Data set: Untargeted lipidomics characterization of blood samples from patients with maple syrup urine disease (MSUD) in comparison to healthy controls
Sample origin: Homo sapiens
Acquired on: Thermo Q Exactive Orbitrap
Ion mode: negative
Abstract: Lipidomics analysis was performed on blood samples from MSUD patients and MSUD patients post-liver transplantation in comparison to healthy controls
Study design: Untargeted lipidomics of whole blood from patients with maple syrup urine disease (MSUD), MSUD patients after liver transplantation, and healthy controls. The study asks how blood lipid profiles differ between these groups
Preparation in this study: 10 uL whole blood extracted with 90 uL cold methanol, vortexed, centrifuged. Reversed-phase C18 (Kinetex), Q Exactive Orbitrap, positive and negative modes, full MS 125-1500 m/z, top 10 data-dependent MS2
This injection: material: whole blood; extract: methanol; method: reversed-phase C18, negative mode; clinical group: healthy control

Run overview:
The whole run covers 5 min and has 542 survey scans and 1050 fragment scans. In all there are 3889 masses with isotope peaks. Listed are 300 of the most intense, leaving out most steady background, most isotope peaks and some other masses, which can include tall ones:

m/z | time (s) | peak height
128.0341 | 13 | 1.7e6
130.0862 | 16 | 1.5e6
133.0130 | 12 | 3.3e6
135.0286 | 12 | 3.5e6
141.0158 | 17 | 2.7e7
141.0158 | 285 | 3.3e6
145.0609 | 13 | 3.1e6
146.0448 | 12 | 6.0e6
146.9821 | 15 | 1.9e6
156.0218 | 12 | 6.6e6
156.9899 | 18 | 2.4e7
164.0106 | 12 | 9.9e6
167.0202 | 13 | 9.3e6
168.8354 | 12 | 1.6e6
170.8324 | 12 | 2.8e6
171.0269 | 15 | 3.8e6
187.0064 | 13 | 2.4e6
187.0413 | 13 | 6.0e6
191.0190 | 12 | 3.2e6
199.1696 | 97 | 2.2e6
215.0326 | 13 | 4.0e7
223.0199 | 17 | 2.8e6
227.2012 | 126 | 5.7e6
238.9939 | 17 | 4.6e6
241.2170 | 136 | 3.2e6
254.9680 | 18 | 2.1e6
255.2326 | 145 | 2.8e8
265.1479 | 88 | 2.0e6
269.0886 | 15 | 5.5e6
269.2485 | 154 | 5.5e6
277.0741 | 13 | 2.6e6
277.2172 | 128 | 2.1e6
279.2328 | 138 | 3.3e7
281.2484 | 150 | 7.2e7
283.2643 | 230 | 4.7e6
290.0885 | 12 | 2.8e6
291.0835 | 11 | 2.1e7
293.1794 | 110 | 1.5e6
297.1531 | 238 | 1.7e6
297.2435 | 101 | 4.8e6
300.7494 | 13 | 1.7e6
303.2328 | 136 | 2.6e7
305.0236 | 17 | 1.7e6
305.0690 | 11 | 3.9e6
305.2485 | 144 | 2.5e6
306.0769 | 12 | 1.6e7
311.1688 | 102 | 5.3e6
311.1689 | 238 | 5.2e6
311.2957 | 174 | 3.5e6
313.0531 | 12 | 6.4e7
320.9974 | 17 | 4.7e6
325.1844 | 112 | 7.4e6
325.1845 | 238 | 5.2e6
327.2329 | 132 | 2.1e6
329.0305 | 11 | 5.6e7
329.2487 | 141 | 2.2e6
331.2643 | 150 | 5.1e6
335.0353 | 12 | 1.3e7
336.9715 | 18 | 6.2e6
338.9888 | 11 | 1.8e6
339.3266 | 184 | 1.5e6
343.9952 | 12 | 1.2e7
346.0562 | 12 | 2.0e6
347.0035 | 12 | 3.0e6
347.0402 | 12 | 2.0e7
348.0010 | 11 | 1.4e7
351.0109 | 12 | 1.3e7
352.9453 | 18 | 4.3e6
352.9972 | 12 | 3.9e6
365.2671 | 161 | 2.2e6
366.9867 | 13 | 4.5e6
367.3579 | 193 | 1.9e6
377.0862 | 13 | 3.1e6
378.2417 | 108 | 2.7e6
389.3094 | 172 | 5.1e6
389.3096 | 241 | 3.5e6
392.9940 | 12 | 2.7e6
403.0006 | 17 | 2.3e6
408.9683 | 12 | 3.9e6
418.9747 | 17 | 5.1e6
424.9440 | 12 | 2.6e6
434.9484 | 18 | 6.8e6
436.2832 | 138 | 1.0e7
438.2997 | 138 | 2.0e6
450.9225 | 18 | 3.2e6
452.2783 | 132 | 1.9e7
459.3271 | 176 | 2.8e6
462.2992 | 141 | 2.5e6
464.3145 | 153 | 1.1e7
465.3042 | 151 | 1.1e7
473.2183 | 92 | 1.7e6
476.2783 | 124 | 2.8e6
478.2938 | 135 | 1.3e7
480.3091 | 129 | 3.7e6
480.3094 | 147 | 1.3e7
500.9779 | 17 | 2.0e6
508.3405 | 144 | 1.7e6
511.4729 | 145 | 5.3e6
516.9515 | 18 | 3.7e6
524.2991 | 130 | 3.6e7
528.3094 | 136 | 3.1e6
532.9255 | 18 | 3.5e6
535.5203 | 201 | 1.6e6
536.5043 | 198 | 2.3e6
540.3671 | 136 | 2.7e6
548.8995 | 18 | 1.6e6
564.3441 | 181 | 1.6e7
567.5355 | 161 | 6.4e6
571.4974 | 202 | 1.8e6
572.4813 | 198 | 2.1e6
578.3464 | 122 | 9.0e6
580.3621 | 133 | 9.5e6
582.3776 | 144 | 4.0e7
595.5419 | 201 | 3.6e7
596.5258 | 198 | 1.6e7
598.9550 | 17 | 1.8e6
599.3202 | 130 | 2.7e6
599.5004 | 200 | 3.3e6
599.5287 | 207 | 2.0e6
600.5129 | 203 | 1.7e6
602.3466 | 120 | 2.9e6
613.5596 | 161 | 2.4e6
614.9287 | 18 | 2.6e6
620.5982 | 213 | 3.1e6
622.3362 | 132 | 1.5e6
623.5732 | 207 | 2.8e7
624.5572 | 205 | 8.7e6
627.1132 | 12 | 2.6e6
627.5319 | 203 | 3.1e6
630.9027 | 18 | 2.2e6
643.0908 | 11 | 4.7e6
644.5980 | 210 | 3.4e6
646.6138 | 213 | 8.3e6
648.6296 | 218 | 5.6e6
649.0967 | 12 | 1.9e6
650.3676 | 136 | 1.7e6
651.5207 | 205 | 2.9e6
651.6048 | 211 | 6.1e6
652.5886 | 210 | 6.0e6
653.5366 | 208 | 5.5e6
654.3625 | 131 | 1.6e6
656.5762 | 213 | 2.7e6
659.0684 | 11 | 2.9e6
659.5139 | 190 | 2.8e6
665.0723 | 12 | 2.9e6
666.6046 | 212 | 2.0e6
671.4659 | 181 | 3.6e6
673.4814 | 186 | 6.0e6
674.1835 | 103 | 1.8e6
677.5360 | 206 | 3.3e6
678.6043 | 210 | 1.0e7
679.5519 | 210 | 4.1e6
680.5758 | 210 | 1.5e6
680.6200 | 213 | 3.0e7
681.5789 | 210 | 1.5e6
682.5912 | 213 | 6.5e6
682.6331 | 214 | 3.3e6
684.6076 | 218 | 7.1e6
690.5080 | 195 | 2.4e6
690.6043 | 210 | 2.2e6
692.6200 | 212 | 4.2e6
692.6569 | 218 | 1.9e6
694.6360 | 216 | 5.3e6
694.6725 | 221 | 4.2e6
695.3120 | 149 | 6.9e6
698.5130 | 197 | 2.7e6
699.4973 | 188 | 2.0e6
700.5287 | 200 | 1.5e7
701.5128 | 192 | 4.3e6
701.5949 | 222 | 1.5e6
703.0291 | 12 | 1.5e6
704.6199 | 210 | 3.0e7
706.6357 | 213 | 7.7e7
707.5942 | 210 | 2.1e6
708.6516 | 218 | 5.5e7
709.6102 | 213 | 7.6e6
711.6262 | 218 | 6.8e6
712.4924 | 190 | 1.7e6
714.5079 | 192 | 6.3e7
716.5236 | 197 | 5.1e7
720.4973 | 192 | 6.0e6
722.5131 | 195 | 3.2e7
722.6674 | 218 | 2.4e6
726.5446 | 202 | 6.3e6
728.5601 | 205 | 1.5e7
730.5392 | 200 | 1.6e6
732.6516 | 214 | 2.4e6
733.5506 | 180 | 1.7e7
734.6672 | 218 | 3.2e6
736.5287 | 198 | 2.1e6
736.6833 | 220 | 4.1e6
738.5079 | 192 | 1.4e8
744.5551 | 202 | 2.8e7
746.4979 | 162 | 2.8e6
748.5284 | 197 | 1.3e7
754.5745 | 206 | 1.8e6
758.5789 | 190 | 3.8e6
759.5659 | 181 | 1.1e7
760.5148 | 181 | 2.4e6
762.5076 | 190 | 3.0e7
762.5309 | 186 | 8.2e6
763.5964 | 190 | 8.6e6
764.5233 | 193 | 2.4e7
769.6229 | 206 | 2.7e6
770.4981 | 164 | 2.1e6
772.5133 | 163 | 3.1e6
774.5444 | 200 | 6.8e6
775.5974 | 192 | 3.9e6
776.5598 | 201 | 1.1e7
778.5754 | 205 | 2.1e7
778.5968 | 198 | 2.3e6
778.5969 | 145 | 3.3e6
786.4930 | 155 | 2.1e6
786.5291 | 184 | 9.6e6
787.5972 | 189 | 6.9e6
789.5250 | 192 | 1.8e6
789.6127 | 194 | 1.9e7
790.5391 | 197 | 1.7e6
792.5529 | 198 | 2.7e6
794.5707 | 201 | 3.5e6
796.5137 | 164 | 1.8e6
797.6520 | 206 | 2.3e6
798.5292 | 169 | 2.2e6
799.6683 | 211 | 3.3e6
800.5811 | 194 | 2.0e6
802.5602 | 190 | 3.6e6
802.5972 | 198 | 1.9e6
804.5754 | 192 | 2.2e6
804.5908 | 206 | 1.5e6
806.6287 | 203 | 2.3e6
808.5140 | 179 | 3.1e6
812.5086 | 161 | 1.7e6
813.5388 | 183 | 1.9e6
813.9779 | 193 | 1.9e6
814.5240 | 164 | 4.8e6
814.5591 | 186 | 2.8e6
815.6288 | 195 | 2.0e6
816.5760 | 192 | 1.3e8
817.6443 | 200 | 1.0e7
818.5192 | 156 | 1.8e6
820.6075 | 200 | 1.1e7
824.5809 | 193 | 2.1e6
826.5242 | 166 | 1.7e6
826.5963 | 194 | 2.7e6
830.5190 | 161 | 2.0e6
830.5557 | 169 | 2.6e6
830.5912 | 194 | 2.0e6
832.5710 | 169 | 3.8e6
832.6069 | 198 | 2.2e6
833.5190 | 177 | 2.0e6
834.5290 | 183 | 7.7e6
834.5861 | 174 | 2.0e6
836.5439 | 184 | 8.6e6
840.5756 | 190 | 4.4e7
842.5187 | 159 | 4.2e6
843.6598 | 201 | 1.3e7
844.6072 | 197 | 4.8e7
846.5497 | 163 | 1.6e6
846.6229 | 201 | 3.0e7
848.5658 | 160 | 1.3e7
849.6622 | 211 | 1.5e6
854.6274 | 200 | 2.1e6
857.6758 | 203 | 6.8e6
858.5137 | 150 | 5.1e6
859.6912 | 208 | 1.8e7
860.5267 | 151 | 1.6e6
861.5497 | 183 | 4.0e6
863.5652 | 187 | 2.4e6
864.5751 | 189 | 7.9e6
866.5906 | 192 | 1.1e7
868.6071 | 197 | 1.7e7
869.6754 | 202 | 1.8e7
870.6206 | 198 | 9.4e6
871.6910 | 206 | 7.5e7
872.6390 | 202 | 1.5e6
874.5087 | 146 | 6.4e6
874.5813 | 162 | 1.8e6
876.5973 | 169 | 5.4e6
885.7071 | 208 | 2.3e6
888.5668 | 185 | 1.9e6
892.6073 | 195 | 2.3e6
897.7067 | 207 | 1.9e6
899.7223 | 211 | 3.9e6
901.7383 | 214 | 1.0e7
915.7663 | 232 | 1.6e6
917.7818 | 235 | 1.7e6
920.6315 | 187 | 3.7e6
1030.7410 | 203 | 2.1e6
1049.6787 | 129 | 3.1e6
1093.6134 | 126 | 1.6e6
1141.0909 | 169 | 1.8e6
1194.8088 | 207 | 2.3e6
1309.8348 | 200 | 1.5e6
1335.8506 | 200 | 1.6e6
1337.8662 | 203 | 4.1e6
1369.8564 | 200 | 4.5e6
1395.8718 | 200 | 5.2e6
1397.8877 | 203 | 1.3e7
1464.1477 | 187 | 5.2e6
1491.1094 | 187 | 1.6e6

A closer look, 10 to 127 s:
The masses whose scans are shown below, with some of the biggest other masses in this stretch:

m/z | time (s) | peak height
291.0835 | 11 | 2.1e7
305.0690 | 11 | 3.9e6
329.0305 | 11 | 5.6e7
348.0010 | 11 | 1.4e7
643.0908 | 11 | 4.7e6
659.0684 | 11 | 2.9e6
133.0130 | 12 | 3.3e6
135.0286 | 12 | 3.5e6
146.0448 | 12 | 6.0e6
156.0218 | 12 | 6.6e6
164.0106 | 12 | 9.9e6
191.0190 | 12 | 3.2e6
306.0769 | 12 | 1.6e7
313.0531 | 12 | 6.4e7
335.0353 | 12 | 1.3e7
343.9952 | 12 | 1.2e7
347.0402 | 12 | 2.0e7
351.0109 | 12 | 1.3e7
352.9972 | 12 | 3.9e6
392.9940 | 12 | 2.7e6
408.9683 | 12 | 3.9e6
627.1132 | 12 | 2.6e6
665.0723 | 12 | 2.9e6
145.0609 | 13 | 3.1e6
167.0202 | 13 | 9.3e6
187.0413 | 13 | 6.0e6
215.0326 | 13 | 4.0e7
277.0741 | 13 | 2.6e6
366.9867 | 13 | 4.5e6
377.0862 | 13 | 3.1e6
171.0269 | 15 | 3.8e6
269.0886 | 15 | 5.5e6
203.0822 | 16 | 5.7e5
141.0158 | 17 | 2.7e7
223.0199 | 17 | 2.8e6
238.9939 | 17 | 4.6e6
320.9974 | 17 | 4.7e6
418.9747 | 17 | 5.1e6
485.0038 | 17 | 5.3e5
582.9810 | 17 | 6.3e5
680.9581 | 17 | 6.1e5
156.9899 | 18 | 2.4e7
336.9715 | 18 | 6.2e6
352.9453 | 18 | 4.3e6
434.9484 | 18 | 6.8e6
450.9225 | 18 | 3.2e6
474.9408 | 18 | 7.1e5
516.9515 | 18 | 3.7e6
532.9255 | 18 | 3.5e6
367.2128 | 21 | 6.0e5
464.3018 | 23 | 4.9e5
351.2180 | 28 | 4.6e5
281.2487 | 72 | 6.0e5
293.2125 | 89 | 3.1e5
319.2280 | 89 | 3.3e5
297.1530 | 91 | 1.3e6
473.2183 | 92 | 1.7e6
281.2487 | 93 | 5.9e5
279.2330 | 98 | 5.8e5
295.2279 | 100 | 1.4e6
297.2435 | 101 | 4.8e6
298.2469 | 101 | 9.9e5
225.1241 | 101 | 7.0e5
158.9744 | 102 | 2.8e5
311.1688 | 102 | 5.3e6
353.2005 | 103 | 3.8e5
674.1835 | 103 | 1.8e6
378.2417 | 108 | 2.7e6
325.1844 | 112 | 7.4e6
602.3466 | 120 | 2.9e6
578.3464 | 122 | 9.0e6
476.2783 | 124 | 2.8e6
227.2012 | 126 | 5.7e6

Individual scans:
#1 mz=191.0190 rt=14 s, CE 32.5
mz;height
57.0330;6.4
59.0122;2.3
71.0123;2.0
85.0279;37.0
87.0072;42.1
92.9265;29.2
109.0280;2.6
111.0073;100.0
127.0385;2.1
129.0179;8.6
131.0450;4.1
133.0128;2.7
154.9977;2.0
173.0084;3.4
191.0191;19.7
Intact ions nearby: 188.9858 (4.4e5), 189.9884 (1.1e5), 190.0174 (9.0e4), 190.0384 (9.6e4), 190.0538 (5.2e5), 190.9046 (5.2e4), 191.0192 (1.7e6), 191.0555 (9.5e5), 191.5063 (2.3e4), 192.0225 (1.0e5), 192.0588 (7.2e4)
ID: Tentative composition C6H7O7-. The call may need more than this one scan.

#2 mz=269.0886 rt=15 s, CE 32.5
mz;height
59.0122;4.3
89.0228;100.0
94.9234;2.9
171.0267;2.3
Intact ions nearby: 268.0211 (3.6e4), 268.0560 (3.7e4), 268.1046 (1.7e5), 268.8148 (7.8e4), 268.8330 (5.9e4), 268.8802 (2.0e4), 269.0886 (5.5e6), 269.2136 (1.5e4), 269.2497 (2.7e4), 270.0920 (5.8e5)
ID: Formula candidates: C10H13N4O5-, score 0.43.

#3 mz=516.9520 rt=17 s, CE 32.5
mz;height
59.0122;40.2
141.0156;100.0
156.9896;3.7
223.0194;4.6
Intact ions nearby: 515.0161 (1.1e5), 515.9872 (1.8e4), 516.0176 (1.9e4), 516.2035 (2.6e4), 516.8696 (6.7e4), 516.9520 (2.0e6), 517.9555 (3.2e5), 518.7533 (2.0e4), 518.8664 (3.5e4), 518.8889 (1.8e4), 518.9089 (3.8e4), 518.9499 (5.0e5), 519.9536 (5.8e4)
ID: Probably not a sample metabolite as such: salt cluster ion, C10H18O14PNa2K2-. Confidence 0.90.

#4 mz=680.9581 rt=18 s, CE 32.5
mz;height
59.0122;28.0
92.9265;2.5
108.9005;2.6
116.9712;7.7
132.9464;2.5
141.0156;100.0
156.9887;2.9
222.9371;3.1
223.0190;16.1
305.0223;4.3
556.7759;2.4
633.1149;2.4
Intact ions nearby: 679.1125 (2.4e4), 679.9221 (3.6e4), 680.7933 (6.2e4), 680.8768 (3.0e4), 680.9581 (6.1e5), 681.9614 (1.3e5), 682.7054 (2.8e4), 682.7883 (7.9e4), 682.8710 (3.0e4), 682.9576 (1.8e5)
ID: Probably not a sample metabolite as such: salt cluster ion, C14H24O18PNa4K2-. Confidence 0.81.

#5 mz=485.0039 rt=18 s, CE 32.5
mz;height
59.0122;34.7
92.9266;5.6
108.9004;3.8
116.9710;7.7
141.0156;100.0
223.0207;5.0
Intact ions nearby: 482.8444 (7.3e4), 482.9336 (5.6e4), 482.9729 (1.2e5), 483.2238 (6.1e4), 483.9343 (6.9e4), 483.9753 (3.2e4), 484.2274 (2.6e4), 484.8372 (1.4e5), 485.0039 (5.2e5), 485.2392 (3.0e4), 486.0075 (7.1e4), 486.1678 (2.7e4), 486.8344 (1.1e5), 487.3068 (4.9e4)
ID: Probably not a sample metabolite as such: salt cluster ion, C12H18O12Na4K-. Confidence 0.81.

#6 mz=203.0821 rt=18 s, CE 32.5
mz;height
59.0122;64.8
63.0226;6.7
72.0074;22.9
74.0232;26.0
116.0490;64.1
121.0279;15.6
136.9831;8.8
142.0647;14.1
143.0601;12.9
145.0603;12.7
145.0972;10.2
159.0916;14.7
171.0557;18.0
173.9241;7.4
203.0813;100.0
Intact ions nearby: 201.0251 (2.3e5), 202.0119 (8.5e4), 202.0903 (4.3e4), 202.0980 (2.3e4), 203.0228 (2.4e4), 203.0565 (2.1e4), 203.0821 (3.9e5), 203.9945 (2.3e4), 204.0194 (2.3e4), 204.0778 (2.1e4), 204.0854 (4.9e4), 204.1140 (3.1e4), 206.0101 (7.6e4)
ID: Tentative composition C11H11N2O2-. The call may need more than this one scan. Some main peaks are unassigned, so the spectrum may be mixed.

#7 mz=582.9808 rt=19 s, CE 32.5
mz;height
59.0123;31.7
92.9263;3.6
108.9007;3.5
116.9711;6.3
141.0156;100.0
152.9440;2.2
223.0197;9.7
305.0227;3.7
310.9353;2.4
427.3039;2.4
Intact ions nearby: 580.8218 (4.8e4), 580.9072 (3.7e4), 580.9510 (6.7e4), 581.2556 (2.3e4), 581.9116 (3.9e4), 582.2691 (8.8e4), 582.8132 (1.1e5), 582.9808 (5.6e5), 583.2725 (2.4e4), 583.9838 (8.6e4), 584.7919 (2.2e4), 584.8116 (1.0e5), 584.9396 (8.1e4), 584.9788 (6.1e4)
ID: Probably not a sample metabolite as such: salt cluster ion, C12H21O16PNa4K-. Confidence 0.52.

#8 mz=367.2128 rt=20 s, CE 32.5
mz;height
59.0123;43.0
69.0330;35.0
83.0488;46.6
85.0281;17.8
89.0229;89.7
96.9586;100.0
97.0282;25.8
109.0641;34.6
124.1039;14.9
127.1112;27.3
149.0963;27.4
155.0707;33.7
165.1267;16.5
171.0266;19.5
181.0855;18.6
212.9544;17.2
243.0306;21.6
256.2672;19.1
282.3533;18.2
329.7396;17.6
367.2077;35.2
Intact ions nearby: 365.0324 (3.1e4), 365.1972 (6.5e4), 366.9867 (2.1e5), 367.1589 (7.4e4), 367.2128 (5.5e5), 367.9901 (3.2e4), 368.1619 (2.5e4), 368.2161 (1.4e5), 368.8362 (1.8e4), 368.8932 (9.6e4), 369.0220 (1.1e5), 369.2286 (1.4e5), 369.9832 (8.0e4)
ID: Tentative composition C20H31O6-. Some main peaks are unassigned, so the spectrum may be mixed.

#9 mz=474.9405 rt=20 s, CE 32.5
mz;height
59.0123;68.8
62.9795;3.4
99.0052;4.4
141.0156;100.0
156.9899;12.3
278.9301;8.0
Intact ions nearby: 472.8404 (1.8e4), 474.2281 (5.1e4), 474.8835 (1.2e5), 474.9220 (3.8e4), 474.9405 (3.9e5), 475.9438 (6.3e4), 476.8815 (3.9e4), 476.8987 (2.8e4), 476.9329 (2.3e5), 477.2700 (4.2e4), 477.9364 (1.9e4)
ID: Probably not a sample metabolite as such: salt cluster ion, C8H16O13PNa2K2-. Confidence 0.78.

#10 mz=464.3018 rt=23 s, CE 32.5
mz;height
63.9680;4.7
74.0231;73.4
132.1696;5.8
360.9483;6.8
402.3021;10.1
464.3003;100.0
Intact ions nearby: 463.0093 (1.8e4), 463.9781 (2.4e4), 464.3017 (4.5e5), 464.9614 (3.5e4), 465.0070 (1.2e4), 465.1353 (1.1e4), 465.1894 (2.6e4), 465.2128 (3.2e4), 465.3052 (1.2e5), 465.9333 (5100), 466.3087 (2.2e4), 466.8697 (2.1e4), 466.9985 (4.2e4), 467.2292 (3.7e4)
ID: The ion is C26H42NO6-.

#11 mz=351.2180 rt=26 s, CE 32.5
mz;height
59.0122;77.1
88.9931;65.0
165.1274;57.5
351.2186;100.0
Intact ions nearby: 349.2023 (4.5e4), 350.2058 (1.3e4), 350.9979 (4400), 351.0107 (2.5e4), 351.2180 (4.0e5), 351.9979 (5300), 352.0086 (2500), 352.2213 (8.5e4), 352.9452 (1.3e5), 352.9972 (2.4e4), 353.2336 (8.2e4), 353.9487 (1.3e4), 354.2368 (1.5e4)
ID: Tentative composition C20H31O5-. A better scan would help confirm this.

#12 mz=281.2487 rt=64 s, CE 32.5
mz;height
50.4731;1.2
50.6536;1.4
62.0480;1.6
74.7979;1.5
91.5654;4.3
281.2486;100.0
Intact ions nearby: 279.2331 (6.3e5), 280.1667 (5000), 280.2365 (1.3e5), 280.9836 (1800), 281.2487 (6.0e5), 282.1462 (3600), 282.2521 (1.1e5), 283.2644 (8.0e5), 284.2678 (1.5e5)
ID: The ion is C18H33O2-. A better scan would help confirm this.

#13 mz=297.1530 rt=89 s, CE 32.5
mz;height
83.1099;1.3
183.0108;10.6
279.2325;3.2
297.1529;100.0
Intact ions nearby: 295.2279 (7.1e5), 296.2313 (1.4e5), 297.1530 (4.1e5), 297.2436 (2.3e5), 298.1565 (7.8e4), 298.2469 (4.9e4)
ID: Tentative composition C16H25O3S-. A better scan would help confirm this. Confidence 0.70.
Ranked candidates for C16H26O3S [M-H]-: 4-decan-3-ylbenzenesulfonic acid, CCCCCCCC(CC)c1ccc(S(=O)(=O)O)cc1 (0.10); not listed (0.90)
Fragment ions: 183.0108 C8H7O3S-; 297.1529 precursor

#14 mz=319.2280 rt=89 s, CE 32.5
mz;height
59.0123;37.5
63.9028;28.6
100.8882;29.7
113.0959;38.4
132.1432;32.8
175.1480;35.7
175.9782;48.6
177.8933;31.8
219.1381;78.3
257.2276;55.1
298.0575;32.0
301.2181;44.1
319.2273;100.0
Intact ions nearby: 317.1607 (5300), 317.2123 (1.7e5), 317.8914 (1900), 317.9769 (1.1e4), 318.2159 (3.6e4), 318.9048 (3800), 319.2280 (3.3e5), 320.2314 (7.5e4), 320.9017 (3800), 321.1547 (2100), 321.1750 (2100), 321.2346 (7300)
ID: Probably FA 20:4;O, C20H32O3, as [M-H]-.

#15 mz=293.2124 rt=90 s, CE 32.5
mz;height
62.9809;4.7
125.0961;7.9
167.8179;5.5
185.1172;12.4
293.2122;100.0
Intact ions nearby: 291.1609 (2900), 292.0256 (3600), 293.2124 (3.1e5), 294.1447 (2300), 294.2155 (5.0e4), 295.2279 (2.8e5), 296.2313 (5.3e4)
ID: Probably FA 18:3;O, C18H30O3, as [M-H]-. A better scan would help confirm this. Confidence 0.76.
Fragment ions: 125.0961 C8H13O-; 185.1172 C10H17O3-; 293.2122 precursor

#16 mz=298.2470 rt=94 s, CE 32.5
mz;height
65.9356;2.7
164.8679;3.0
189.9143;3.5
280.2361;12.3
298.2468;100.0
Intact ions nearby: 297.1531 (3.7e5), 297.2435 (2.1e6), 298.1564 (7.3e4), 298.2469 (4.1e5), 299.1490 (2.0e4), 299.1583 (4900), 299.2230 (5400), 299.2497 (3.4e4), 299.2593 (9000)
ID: The ion is C18H33O3-. What was isolated is the M+1 isotope of that ion.

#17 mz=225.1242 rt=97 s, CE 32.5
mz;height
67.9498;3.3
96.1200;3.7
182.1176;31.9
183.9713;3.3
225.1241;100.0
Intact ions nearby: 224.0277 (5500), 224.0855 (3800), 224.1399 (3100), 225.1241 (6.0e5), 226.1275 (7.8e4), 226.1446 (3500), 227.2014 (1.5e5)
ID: Tentative composition C11H17N2O3-. Confidence 0.54.
Ranked candidates for C11H18N2O3 [M-H]-: pentobarbital, CCCC(C)C1(CC)C(=O)NC(=O)NC1=O (0.32); not listed (0.68)
Fragment ions: 182.1176 C10H16NO2- loss of HNCO; 225.1241 precursor

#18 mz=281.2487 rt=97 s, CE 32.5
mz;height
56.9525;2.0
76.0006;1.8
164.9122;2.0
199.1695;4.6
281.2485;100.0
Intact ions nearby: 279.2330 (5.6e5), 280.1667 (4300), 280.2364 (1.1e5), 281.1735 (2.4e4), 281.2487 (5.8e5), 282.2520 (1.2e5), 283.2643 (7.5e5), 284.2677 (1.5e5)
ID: Ion C18H33O2-, likely [M-H]- of C18H34O2; structure open.

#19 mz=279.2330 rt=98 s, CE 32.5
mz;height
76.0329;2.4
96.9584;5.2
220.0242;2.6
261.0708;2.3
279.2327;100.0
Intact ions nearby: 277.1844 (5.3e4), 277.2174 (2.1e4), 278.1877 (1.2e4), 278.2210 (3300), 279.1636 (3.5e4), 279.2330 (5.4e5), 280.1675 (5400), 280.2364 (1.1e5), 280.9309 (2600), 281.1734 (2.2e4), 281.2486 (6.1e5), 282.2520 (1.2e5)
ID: Tentative composition C18H31O2-.

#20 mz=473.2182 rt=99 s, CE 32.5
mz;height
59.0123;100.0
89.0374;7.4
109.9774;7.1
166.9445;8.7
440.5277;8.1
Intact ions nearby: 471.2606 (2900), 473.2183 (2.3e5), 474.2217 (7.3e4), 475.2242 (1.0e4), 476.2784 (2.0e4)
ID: Tentative composition C26H33O8-. Some main peaks are unassigned, so the spectrum may be mixed.

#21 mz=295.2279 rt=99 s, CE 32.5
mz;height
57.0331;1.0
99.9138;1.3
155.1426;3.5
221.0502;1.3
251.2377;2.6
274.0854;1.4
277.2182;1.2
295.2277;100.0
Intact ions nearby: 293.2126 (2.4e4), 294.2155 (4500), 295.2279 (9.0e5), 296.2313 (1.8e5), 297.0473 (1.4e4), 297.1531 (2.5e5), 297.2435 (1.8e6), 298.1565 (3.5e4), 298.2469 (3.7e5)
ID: Ion C18H31O3-, likely [M-H]- of C18H32O3; structure open.

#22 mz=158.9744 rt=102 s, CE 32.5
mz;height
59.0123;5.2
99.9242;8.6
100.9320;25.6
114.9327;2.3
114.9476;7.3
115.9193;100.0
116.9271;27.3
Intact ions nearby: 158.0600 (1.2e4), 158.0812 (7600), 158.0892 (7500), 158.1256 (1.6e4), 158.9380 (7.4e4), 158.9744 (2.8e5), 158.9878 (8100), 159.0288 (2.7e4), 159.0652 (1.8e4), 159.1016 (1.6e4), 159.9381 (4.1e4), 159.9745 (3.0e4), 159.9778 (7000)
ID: Reads as inorganic or metal-containing ion. Confidence 0.80.

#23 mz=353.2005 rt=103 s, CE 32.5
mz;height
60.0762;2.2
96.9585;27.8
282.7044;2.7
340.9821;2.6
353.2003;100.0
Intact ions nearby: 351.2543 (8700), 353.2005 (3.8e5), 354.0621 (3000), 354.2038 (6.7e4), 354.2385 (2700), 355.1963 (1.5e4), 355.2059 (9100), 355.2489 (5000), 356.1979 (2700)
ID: Tentative composition C16H33O6S-. Another ion of the same compound would help confirm this.

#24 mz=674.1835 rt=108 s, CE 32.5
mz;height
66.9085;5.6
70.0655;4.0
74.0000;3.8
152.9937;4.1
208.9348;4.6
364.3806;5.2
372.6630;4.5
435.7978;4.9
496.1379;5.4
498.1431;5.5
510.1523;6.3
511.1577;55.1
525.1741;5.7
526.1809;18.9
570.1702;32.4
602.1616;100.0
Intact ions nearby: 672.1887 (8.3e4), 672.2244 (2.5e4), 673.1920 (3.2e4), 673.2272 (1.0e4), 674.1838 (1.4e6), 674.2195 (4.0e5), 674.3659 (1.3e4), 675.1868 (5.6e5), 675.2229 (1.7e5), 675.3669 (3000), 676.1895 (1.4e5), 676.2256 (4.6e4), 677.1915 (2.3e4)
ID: Formula candidates: C30H32N3O15-, score 0.59. The first would be C30H33N3O15 as [M-H]-. If C30H32N3O15-: assigned ions: 602.1616 C27H28N3O13-, 526.1809 C26H28N3O9-, 496.1379 C29H22NO7-.

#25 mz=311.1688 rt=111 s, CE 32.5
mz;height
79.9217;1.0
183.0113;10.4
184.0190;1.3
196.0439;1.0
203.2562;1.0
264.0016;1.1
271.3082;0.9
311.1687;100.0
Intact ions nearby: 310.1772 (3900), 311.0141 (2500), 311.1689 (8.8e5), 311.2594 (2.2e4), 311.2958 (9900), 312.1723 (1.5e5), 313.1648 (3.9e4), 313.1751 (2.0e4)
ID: Tentative composition C17H27O3S-. Confidence 0.59.
Ranked candidates for C17H28O3S [M-H]-: 4-undecan-3-ylbenzenesulfonic acid, CCCCCCCCC(CC)c1ccc(S(=O)(=O)O)cc1 (0.14); 4-undecylbenzenesulfonic acid, CCCCCCCCCCCc1ccc(S(=O)(=O)O)cc1 (0.06); C11-LAS, CCCCCCC(CCCC)c1ccc(S(=O)(=O)O)cc1 (0.06); 4-undecan-2-ylbenzenesulfonic acid, CCCCCCCCCC(C)c1ccc(S(=O)(=O)O)cc1 (0.04); not listed (0.70)
Fragment ions: 183.0113 C8H7O3S-; 184.0190 C8H8O3S-•; 311.1687 precursor

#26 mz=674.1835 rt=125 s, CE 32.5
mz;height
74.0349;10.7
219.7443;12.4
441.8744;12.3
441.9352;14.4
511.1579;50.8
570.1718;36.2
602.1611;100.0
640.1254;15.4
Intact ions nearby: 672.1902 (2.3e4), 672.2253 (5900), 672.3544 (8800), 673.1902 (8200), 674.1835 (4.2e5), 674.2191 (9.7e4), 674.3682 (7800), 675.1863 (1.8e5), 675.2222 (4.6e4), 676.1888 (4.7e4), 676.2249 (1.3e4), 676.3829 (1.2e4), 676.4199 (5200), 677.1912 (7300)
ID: Formula candidates: C30H32N3O15-, score 0.48.

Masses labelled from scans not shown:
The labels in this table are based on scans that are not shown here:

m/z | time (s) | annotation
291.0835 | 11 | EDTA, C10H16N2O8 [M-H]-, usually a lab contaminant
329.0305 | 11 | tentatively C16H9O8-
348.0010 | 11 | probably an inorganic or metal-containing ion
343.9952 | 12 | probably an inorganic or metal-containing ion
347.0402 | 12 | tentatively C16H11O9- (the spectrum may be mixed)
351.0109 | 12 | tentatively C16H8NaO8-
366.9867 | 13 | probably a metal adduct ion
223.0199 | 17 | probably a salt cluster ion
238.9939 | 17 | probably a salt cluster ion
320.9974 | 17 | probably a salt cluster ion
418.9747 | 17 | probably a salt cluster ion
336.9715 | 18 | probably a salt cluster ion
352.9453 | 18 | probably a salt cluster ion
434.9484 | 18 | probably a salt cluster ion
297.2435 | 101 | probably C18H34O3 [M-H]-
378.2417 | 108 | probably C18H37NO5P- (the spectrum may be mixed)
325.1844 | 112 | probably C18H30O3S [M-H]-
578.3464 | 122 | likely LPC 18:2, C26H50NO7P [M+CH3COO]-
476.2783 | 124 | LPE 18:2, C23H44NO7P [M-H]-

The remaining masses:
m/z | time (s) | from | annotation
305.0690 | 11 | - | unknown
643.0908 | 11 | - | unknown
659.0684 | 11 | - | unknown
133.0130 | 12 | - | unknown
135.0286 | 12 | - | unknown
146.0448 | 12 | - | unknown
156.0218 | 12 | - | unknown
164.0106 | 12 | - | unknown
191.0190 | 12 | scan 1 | tentatively C6H7O7-
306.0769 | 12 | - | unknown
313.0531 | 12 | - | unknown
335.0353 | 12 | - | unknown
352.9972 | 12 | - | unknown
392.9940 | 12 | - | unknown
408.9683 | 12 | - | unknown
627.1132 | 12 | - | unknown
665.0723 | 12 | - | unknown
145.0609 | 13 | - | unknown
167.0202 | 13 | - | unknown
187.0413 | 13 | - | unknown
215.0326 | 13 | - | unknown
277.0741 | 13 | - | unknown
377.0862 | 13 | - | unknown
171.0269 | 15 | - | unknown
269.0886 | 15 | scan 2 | unknown
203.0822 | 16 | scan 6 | tentatively C11H11N2O2- (the spectrum may be mixed)
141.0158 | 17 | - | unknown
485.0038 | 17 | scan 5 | probably a salt cluster ion
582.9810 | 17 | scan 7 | probably a salt cluster ion
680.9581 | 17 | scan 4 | probably a salt cluster ion
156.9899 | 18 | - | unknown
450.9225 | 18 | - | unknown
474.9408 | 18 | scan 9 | probably a salt cluster ion
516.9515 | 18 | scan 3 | probably a salt cluster ion
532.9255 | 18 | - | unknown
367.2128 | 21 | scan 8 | tentatively C20H31O6- (the spectrum may be mixed)
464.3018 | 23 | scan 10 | probably C26H42NO6-
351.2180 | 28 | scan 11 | tentatively C20H31O5-
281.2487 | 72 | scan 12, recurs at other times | probably C18H33O2- (perhaps background, or a peak's tail)
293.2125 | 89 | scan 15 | likely FA 18:3;O, C18H30O3 [M-H]-
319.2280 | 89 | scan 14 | likely FA 20:4;O, C20H32O3 [M-H]-
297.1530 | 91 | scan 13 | tentatively C16H25O3S-
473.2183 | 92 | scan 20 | tentatively C26H33O8- (the spectrum may be mixed)
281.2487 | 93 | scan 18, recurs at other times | probably C18H34O2 [M-H]- (perhaps background, or a peak's tail)
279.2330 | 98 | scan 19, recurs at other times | tentatively C18H31O2- (perhaps background, or a peak's tail)
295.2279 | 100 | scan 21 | probably C18H32O3 [M-H]-
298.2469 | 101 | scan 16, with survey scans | probably an isotope peak of 297.2435
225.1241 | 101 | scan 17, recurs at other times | tentatively C11H17N2O3- (perhaps background, or a peak's tail)
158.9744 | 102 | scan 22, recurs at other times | probably an inorganic or metal-containing ion (perhaps background, or a peak's tail)
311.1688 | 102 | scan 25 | tentatively C17H27O3S-
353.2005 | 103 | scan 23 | tentatively C16H33O6S-
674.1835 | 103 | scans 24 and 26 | unknown
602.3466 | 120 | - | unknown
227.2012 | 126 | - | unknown